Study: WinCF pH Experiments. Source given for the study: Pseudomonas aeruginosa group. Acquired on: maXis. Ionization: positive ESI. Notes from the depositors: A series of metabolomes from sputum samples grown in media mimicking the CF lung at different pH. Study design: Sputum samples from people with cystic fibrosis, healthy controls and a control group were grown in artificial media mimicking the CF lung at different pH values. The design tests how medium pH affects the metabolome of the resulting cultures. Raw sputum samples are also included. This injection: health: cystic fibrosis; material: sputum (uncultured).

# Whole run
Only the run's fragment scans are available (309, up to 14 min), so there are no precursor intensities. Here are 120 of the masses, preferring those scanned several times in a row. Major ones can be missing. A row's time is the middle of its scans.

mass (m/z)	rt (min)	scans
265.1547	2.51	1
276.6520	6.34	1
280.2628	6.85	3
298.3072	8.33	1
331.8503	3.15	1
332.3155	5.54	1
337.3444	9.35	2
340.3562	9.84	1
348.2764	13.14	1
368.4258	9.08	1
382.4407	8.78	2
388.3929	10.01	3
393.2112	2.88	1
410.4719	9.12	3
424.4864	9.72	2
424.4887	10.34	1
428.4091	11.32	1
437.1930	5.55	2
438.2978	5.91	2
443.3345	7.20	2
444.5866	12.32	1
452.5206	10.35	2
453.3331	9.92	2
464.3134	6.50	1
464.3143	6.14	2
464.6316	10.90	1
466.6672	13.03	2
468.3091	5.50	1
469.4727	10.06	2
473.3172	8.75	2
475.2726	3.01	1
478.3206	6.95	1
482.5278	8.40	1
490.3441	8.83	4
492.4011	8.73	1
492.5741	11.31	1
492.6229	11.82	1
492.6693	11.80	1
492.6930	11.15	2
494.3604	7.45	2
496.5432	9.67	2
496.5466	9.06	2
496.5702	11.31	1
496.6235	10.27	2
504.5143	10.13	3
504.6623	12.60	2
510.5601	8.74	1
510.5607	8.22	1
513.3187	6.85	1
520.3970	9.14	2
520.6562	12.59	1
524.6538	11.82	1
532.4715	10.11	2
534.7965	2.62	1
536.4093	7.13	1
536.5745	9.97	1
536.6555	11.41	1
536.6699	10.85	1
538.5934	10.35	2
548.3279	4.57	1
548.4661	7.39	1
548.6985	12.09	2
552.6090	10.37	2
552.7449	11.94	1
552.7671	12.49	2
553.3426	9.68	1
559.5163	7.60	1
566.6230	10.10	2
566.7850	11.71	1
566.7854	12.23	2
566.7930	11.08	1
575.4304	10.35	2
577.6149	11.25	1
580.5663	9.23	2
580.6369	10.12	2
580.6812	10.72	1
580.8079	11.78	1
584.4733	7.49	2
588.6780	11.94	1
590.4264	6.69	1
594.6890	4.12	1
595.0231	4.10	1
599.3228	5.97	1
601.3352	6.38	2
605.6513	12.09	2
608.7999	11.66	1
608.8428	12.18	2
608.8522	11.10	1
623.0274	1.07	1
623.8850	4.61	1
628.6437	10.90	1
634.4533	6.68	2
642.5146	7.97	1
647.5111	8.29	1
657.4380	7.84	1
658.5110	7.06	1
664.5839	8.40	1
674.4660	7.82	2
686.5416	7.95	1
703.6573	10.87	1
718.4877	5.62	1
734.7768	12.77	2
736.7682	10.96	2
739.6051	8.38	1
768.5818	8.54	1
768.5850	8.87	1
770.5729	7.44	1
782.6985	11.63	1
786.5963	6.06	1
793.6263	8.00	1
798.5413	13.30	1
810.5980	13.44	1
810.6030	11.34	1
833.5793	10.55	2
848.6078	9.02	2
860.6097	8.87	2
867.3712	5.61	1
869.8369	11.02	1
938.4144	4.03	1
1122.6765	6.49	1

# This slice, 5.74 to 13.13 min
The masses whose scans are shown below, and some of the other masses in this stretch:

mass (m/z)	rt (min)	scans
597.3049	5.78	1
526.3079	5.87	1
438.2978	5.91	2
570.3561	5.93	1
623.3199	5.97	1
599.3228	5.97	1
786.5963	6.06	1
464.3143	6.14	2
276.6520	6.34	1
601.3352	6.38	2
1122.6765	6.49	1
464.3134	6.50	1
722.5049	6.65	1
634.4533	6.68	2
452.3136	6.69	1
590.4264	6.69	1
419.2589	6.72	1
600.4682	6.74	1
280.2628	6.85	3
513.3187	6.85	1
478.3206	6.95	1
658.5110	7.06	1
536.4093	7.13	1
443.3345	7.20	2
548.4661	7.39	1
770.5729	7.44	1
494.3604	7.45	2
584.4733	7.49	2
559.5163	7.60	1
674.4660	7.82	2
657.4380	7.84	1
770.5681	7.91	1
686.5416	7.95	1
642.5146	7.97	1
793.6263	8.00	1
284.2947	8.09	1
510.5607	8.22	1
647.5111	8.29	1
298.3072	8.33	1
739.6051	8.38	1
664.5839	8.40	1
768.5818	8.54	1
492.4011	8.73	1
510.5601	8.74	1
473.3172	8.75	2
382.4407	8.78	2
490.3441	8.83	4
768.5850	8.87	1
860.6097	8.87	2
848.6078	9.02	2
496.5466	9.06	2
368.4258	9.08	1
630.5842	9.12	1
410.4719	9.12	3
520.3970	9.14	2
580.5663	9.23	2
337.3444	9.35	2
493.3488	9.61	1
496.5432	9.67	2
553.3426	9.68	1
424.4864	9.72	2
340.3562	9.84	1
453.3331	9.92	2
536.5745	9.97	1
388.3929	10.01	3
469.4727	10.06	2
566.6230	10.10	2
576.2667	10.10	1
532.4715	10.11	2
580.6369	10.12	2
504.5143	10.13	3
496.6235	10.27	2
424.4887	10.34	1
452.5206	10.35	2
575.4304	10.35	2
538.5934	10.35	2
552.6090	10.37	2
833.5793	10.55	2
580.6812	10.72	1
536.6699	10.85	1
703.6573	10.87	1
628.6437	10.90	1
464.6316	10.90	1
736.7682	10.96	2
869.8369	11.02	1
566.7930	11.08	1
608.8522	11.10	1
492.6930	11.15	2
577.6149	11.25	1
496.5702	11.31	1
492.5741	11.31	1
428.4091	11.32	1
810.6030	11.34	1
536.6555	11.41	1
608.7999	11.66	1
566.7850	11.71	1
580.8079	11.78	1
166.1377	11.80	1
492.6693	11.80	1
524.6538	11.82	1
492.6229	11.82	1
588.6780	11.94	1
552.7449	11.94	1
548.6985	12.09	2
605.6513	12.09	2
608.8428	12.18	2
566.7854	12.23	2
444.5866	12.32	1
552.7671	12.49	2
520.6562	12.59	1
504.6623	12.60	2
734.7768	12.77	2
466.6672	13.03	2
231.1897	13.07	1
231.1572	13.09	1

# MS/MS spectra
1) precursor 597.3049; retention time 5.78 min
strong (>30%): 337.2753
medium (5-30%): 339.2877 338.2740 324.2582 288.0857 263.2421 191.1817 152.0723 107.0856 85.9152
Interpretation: A weak lead: LPI 18:2, C27H49O12P, [M+H]+. Estimated probability 0.58.
Assigned peaks: 339.2877: C21H39O3+ | 337.2753: C21H37O3+ | 107.0856: C8H11+

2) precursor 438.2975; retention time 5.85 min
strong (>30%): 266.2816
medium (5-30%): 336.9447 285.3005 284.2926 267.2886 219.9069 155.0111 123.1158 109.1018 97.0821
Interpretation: Ion formula probably C21H45NO6P+.

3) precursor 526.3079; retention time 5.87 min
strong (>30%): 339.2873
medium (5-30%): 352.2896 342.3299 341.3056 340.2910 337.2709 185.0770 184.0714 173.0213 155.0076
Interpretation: Unassigned.

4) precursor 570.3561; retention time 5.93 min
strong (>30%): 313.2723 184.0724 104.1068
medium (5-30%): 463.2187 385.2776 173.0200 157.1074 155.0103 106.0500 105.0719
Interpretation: A weak lead: LPE 25:5, C30H52NO7P, [M+H]+. Estimated probability 0.80.
Assigned peaks: 385.2776: C28H35N+• | 313.2723: C19H37O3+ | 184.0724: C5H15NO4P+ | 173.0200: C3H10O6P+ | 155.0103: C3H8O5P+ | 106.0500: C3H8NO3+ | 104.1068: C5H14NO+

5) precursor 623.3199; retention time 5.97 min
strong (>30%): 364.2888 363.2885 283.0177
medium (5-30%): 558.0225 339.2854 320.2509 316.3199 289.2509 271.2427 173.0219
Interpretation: A weak lead: LPI 20:3, C29H51O12P, [M+H]+. Estimated probability 0.58.
Assigned peaks: 363.2885: C23H39O3+ | 320.2509: C24H32+• | 289.2509: C20H33O+ | 271.2427: C20H31+ | 173.0219: C3H10O6P+

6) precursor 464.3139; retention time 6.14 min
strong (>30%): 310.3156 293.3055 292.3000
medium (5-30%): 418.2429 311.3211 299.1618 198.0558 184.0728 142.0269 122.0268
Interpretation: Composition C23H47NO6P+; not identified further. A better scan would help confirm this.

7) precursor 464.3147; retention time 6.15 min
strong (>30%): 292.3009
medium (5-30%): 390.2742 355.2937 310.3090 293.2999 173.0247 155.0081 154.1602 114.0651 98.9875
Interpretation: A weak lead: LPE O-18:2, C23H46NO6P, [M+H]+.

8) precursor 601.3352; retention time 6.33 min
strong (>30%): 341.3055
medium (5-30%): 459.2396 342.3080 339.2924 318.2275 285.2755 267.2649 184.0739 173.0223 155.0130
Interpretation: Probably LPI 18:0, C27H53O12P, as [M+H]+. Estimated probability 0.75.
Assigned peaks: 341.3055: C21H41O3+

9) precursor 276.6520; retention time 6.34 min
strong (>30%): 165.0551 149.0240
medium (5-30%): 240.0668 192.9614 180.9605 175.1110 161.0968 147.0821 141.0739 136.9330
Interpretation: No annotation.

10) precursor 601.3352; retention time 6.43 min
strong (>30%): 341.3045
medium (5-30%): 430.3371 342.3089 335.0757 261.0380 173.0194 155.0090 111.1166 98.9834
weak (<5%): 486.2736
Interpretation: Probably LPI 18:0, C27H53O12P, as [M+H]+. Estimated probability 0.74.
Assigned peaks: 341.3045: C21H41O3+ | 111.1166: C8H15+ | 98.9834: H4O4P+

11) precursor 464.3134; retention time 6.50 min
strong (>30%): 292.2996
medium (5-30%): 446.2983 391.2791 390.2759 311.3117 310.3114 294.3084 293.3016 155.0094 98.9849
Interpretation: C23H47NO6P+; most likely C23H46NO6P as [M+H]+. No structure assigned. Estimated probability 0.94. Class: Glycerophospholipids.
Candidates for C23H46NO6P [M+H]+, with the chance of each: CCCCCC=CCC=CCCCCCCCCNCCOP(=O)(O)OCC(O)CO (in silico) (0.14) | not listed (0.86)
Assigned peaks: 390.2759: C20H41NO4P+ | 310.3114: C20H40NO+ | 292.2996: C20H38N+ | 155.0094: C3H8O5P+ | 98.9849: H4O4P+

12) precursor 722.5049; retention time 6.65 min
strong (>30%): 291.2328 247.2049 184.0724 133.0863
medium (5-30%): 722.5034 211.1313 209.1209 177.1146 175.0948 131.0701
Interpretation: Small ions: 133.0863 C6H13O3+.

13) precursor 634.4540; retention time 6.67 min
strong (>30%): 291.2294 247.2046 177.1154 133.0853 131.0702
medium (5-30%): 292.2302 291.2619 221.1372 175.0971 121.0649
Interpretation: Composition C33H64NO10+; not identified further.

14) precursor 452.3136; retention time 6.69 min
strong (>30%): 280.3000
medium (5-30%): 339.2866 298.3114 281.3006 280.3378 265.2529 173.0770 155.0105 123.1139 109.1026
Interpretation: Ion formula probably C22H47NO6P+. Estimated probability 0.84.
Assigned peaks: 298.3114: C19H40NO+ | 280.3000: C19H38N+ | 265.2529: C18H33O+ | 155.0105: C3H8O5P+

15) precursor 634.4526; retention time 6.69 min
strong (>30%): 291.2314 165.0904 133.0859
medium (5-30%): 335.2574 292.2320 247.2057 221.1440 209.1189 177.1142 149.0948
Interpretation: Composition C33H64NO10+; not identified further. Estimated probability 0.95. Class: Benzene and substituted derivatives.
Assigned peaks: 335.2574: C21H35O3+ | 291.2314: C19H31O2+ | 247.2057: C17H27O+ | 209.1189: C15H15N+• | 177.1142: C11H15NO+• | 165.0904: C10H13O2+ | 133.0859: C6H13O3+

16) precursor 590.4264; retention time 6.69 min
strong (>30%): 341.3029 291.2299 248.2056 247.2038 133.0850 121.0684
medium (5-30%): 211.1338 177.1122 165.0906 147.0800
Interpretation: C31H60NO9+; most likely C31H56O9 as [M+NH4]+. No structure assigned. Estimated probability 0.75.
Candidates for C31H56O9 [M+NH4]+, with the chance of each: CCCCCCCCCc1ccc(OCCOCCOCCOCCOCCOCCOCCOCCO)cc1 (0.44) | CC(C)CCCCCCc1cccc(OCCOCCOCCOCCOCCOCCOCCOCCO)c1 (0.05) | CCCCCCCCCc1ccccc1OCCOCCOCCOCCOCCOCCOCCOCCO (0.03) | not listed (0.48)
Assigned peaks: 341.3029: C21H41O3+ | 291.2299: C19H31O2+ | 247.2038: C17H27O+ | 211.1338: C12H19O3+ | 165.0906: C10H13O2+ | 147.0800: C10H11O+

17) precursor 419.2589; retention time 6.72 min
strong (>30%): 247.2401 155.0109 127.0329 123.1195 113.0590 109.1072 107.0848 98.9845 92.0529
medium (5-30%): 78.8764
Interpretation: Small ions: 107.0848 C8H11+.

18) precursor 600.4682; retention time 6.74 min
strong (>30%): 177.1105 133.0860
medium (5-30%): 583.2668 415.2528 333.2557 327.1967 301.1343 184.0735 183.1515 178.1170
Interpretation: [M+NH4]+ of C30H62O10; a weak lead is Polidocanol, CCCCCCCCCCCCOCCOCCOCCOCCOCCOCCOCCOCCOCCO or something close to it.

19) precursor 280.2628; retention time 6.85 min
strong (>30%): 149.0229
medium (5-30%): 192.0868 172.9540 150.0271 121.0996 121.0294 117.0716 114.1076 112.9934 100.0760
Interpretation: Ion formula probably C18H34NO+. Much of the strong signal is not assigned to this ion.

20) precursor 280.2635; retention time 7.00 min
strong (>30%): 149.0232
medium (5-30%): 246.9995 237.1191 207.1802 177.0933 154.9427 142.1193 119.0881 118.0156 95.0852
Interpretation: Ion formula probably C18H34NO+. Much of the strong signal is not assigned to this ion.

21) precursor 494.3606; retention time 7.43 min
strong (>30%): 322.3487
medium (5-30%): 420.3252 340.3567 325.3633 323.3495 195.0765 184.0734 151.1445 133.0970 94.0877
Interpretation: Composition C25H53NO6P+; not identified further. A better scan would help confirm this.

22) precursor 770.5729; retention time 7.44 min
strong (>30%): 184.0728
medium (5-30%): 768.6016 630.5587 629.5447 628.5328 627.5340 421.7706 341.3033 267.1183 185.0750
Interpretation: Formula only (level 4): ion C43H81NO8P+; adduct uncertain.
Assigned peaks: 630.5587: C37H77NO4P+ | 627.5340: C41H71O4+ | 341.3033: C21H41O3+ | 267.1183: C21H15+ | 184.0728: C5H15NO4P+

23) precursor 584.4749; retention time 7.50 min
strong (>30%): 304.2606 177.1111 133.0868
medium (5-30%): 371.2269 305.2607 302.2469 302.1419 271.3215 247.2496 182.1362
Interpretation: [M+NH4]+ of C30H62O9; a weak lead is CCCCCCCCCCCCCCOCCOCCOCCOCCOCCOCCOCCOCCO or something close to it. Estimated probability 0.68.
Assigned peaks: 371.2269: C16H35O9+ | 302.2469: C20H32NO+ | 177.1111: C8H17O4+ | 133.0868: C6H13O3+

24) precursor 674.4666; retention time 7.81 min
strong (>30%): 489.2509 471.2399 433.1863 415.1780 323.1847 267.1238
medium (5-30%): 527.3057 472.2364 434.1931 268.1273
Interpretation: C39H64NO8+; most likely C39H60O8 as [M+NH4]+. No structure assigned. Estimated probability 0.74.
Candidates for C39H60O8 [M+NH4]+, with the chance of each: CC(C)(C)c1cc(CCC(=O)OCC(CO)(CO)COC(=O)CCc2cc(C(C)(C)C)c(O)c(C(C)(C)C)c2)cc(C(C)(C)C)c1O (0.44) | not listed (0.56)
Assigned peaks: 489.2509: C27H37O8+ | 434.1931: C23H30O8+• | 433.1863: C23H29O8+ | 323.1847: C18H27O5+ | 267.1238: C14H19O5+

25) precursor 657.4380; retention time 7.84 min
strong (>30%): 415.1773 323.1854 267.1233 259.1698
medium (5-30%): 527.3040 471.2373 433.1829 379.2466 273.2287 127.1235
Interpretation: Comes out with scan 24, and together they fit one molecule, C39H60O8, as [M+NH4]+ there and [M+H]+ here. [M+H]+ of C39H60O8; best candidate, uncertain: CC(C)(C)c1cc(CCC(=O)OCC(CO)(CO)COC(=O)CCc2cc(C(C)(C)C)c(O)c(C(C)(C)C)c2)cc(C(C)(C)C)c1O. Estimated probability 0.56. Class: Benzene and substituted derivatives. A better scan would help confirm this.
Candidates for C39H60O8 [M+H]+, with the chance of each: CC(C)(C)c1cc(CCC(=O)OCC(CO)(CO)COC(=O)CCc2cc(C(C)(C)C)c(O)c(C(C)(C)C)c2)cc(C(C)(C)C)c1O (0.56) | CC(C)(C)c1cc(CCC(=O)OCC(C)(COC(=O)CCc2cc(C(C)(C)C)c(O)c(C(C)(C)C)c2)C(O)O)cc(C(C)(C)C)c1O (0.05) | not listed (0.39)
Assigned peaks: 471.2373: C27H35O7+ | 433.1829: C23H29O8+ | 415.1773: C23H27O7+ | 379.2466: C22H35O5+ | 323.1854: C18H27O5+ | 267.1233: C14H19O5+ | 259.1698: C17H23O2+

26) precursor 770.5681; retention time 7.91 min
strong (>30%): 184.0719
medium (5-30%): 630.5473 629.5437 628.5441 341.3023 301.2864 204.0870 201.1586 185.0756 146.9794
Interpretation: Ion formula probably C43H81NO8P+. Estimated probability 0.87. Class: Glycerophospholipids.
Assigned peaks: 630.5473: C40H72NO4+ | 628.5441: C37H75NO4P+ | 204.0870: C8H14NO5+ | 184.0719: C5H15NO4P+

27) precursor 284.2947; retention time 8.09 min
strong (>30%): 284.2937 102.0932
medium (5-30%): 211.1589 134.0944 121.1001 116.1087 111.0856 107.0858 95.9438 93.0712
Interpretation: Ion formula probably C18H38NO+.

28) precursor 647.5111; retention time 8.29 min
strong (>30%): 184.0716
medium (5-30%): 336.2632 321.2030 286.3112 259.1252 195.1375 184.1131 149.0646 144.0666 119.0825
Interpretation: Fragments are those of a sphingomyelin. Mass fits SM 30:1;O2, C35H71N2O6P, as [M+H]+.
Assigned peaks: 286.3112: C18H40NO+ | 195.1375: C12H19O2+ | 184.1131: C13H14N+

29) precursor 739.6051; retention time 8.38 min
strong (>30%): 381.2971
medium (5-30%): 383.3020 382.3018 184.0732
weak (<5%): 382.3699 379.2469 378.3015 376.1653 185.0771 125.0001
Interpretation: Composition C42H84NaO8+; not identified further. Estimated probability 0.96.

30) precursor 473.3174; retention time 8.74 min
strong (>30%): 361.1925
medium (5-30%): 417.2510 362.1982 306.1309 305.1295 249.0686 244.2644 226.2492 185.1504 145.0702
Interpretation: Ion formula probably C29H46O3P+. Estimated probability 0.73. Class: Benzene and substituted derivatives. A better scan would help confirm this.
Candidates for C29H45O3P [M+H]+, with the chance of each: bis(2,4-ditert-butylphenyl) methyl phosphite, COP(Oc1ccc(C(C)(C)C)cc1C(C)(C)C)Oc1ccc(C(C)(C)C)cc1C(C)(C)C (0.19) | CC(C)(C)c1ccc(OP(C)(=O)Oc2ccc(C(C)(C)C)cc2C(C)(C)C)c(C(C)(C)C)c1 (0.10) | not listed (0.71)
Assigned peaks: 361.1925: C21H30O3P+ | 305.1295: C17H22O3P+

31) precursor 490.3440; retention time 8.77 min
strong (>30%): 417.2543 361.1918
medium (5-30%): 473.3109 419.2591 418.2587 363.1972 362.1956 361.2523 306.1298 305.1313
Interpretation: Ion formula probably C29H49NO3P+. Estimated probability 0.52.
Candidates for C29H45O3P [M+NH4]+, with the chance of each: CC(C)(C)c1ccc(OP(C)(=O)Oc2ccc(C(C)(C)C)cc2C(C)(C)C)c(C(C)(C)C)c1 (0.24) | bis(2,4-ditert-butylphenyl) methyl phosphite, COP(Oc1ccc(C(C)(C)C)cc1C(C)(C)C)Oc1ccc(C(C)(C)C)cc1C(C)(C)C (0.07) | not listed (0.69)
Assigned peaks: 417.2543: C25H38O3P+ | 361.1918: C21H30O3P+ | 305.1313: C17H22O3P+

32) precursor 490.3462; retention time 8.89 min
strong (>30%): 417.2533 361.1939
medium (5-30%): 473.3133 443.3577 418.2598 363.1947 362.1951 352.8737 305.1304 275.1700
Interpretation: Ion formula probably C31H44N3O2+. A better scan would help confirm this.

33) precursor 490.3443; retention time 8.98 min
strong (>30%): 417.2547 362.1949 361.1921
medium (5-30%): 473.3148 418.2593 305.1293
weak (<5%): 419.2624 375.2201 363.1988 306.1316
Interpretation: Ion formula probably C29H49NO3P+. Estimated probability 0.52.
Candidates for C29H45O3P [M+NH4]+, with the chance of each: CC(C)(C)c1ccc(OP(C)(=O)Oc2ccc(C(C)(C)C)cc2C(C)(C)C)c(C(C)(C)C)c1 (0.24) | bis(2,4-ditert-butylphenyl) methyl phosphite, COP(Oc1ccc(C(C)(C)C)cc1C(C)(C)C)Oc1ccc(C(C)(C)C)cc1C(C)(C)C (0.07) | not listed (0.69)
Assigned peaks: 473.3148: C29H46O3P+ | 417.2547: C25H38O3P+ | 361.1921: C21H30O3P+ | 305.1293: C17H22O3P+

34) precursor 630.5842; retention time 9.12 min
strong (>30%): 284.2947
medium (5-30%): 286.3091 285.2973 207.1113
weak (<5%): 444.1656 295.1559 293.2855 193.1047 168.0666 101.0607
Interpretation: Tentative formulas, best first: C41H76NO3+ 0.33.

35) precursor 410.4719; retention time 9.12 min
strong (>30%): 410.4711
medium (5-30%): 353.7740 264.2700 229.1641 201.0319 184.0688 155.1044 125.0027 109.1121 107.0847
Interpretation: Ion formula probably C28H60N+. A better scan would help confirm this.

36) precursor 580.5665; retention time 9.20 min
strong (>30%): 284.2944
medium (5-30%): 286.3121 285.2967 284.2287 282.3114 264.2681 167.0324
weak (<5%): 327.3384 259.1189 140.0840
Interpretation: Ion formula probably C37H74NO3+. Estimated probability 0.82.
Assigned peaks: 284.2944: C18H38NO+ | 264.2681: C18H34N+

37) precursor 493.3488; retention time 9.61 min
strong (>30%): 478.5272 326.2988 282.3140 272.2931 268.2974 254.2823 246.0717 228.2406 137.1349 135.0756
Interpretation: Ion formula probably C27H50NaO6+. Another ion of the same compound would help confirm this. Much of the strong signal is not assigned to this ion.

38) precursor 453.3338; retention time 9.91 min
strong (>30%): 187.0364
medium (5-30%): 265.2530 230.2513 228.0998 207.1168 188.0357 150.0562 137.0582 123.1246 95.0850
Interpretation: Ion formula probably C30H45O3+. The call may need more than this one scan. Much of the strong signal is not assigned to this ion.

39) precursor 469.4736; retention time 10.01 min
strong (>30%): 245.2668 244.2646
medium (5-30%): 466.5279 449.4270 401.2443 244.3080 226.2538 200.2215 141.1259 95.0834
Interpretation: No annotation.

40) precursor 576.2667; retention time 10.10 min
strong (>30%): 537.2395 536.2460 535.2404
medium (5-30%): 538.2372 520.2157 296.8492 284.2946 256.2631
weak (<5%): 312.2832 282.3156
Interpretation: Tentative formulas, best first: C26H42NO13+ 0.22.

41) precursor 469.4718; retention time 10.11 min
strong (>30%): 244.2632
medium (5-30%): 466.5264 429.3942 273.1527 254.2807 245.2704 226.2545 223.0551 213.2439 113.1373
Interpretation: Tentative formulas, best first: C29H61N2O2+ 0.08.

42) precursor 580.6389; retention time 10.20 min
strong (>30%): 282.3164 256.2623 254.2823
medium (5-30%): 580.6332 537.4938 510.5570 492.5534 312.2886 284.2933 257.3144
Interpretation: Ion formula probably C39H82NO+. Estimated probability 0.81.
Assigned peaks: 580.6332: precursor | 510.5570: C34H72NO+ | 284.2933: C18H38NO+ | 282.3164: C19H40N+ | 256.2623: C16H34NO+ | 254.2823: C17H36N+

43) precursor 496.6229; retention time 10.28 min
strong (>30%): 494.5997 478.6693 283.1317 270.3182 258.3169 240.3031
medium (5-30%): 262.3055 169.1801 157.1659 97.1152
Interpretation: Unassigned.

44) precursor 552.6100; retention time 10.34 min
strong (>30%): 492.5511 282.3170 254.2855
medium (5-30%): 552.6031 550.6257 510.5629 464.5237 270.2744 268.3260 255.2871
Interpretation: Tentative formulas, best first: C37H78NO+ 0.46. Mass differences fit C3H6 to 510.5629.

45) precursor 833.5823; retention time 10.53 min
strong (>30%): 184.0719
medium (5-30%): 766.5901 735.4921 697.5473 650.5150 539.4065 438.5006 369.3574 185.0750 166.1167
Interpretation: Ion formula probably C47H82N2O8P+.
Assigned peaks: 735.4921: C42H72O8P+ | 438.5006: C30H64N+ | 184.0719: C5H15NO4P+

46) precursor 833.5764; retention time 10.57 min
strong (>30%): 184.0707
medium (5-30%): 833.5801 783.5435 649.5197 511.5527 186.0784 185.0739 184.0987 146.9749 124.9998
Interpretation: Ion formula probably C47H82N2O8P+. A better scan would help confirm this.

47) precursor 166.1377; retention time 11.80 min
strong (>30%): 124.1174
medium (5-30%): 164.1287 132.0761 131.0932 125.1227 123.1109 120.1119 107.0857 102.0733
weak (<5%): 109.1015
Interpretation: Unknown.

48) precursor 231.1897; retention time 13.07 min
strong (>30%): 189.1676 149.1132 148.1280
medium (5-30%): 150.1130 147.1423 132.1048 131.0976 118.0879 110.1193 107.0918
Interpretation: Not annotated.

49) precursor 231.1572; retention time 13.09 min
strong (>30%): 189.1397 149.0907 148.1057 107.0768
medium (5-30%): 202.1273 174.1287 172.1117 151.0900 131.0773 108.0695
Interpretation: No annotation.

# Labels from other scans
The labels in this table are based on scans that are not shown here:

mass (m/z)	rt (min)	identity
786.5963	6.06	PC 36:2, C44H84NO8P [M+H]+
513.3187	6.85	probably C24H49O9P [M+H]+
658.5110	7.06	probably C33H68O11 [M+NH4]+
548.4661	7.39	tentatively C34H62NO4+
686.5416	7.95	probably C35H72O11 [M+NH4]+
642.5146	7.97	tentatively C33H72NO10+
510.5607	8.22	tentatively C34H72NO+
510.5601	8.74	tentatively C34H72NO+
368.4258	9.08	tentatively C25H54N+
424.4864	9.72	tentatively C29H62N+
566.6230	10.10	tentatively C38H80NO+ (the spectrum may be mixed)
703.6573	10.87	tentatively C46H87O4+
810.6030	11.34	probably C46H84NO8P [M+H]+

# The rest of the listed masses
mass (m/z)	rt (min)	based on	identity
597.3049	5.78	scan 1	tentatively LPI 18:2, C27H49O12P [M+H]+
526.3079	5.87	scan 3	unknown
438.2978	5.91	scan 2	tentatively C21H45NO6P+
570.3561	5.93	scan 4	tentatively LPE 25:5, C30H52NO7P [M+H]+
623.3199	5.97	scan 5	tentatively LPI 20:3, C29H51O12P [M+H]+
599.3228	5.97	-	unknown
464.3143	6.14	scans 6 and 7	tentatively LPE O-18:2, C23H46NO6P [M+H]+
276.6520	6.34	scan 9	unknown
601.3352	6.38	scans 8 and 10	likely LPI 18:0, C27H53O12P [M+H]+
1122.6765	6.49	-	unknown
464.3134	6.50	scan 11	probably C23H46NO6P [M+H]+
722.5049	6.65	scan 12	unknown
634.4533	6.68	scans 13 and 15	probably C33H64NO10+
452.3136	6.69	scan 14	tentatively C22H47NO6P+
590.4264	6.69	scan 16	probably C31H56O9 [M+NH4]+
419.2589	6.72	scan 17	unknown
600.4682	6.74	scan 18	tentatively Polidocanol or an isomer, C30H62O10 [M+NH4]+, usually a lab contaminant
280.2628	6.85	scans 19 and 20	tentatively C18H34NO+ (the spectrum may be mixed)
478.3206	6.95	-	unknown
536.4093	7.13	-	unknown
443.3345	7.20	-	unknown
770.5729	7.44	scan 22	C43H81NO8P+
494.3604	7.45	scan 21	probably C25H53NO6P+
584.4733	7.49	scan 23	tentatively CCCCCCCCCCCCCCOCCOCCOCCOCCOCCOCCOCCOCCO or an isomer, C30H62O9 [M+NH4]+, usually a lab contaminant
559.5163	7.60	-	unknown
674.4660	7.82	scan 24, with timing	probably [M+NH4]+ of the molecule that gives 657.4380 (C39H60O8), usually a lab contaminant
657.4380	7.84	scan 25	tentatively CC(C)(C)c1cc(CCC(=O)OCC(CO)(CO)COC(=O)CCc2cc(C(C)(C)C)c(O)c(C(C)(C)C)c2)cc(C(C)(C)C)c1O, C39H60O8 [M+H]+, usually a lab contaminant
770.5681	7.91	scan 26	tentatively C43H81NO8P+
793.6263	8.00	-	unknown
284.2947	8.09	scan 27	tentatively C18H38NO+
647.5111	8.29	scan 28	SM 30:1;O2, C35H71N2O6P [M+H]+
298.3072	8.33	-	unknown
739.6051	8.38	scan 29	C42H84NaO8+
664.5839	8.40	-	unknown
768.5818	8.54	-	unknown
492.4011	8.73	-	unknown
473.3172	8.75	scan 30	tentatively C29H46O3P+
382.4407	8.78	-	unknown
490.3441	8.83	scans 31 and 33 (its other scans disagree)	tentatively C29H49NO3P+
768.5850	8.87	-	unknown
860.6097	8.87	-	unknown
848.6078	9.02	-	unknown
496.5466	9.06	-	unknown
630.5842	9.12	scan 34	unknown
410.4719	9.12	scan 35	tentatively C28H60N+
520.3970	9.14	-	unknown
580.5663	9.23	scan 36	tentatively C37H74NO3+
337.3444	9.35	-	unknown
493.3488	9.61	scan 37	tentatively C27H50NaO6+ (the spectrum may be mixed)
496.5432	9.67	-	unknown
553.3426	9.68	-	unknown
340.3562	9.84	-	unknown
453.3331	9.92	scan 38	tentatively C30H45O3+ (the spectrum may be mixed)
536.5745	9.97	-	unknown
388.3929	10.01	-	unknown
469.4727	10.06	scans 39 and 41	unknown
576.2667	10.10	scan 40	unknown
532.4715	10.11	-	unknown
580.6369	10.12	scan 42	tentatively C39H82NO+
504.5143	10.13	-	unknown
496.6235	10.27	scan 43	unknown
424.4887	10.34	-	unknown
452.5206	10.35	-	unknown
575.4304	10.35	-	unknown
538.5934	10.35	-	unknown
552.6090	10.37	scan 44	unknown
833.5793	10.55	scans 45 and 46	tentatively C47H82N2O8P+
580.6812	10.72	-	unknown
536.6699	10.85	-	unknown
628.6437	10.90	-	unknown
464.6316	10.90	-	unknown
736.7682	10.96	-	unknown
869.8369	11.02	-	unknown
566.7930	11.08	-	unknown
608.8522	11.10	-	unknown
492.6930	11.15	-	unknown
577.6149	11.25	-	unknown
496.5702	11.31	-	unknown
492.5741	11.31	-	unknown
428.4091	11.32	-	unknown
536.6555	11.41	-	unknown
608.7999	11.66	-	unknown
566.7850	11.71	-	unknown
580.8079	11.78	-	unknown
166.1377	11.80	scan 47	unknown
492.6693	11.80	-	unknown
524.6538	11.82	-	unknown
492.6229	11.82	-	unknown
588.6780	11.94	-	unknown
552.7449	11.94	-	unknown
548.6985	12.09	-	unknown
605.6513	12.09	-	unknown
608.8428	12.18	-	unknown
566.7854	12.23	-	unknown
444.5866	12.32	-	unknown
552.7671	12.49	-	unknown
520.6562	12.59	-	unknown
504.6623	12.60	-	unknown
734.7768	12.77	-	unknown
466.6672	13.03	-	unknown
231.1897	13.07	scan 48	unknown
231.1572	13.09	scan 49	unknown

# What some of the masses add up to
- At 7.84 min, 2 masses probably come from one molecule, tentatively CC(C)(C)c1cc(CCC(=O)OCC(CO)(CO)COC(=O)CCc2cc(C(C)(C)C)c(O)c(C(C)(C)C)c2)cc(C(C)(C)C)c1O (C39H60O8), usually a lab contaminant: 657.4380 [M+H]+ and 674.4660 [M+NH4]+.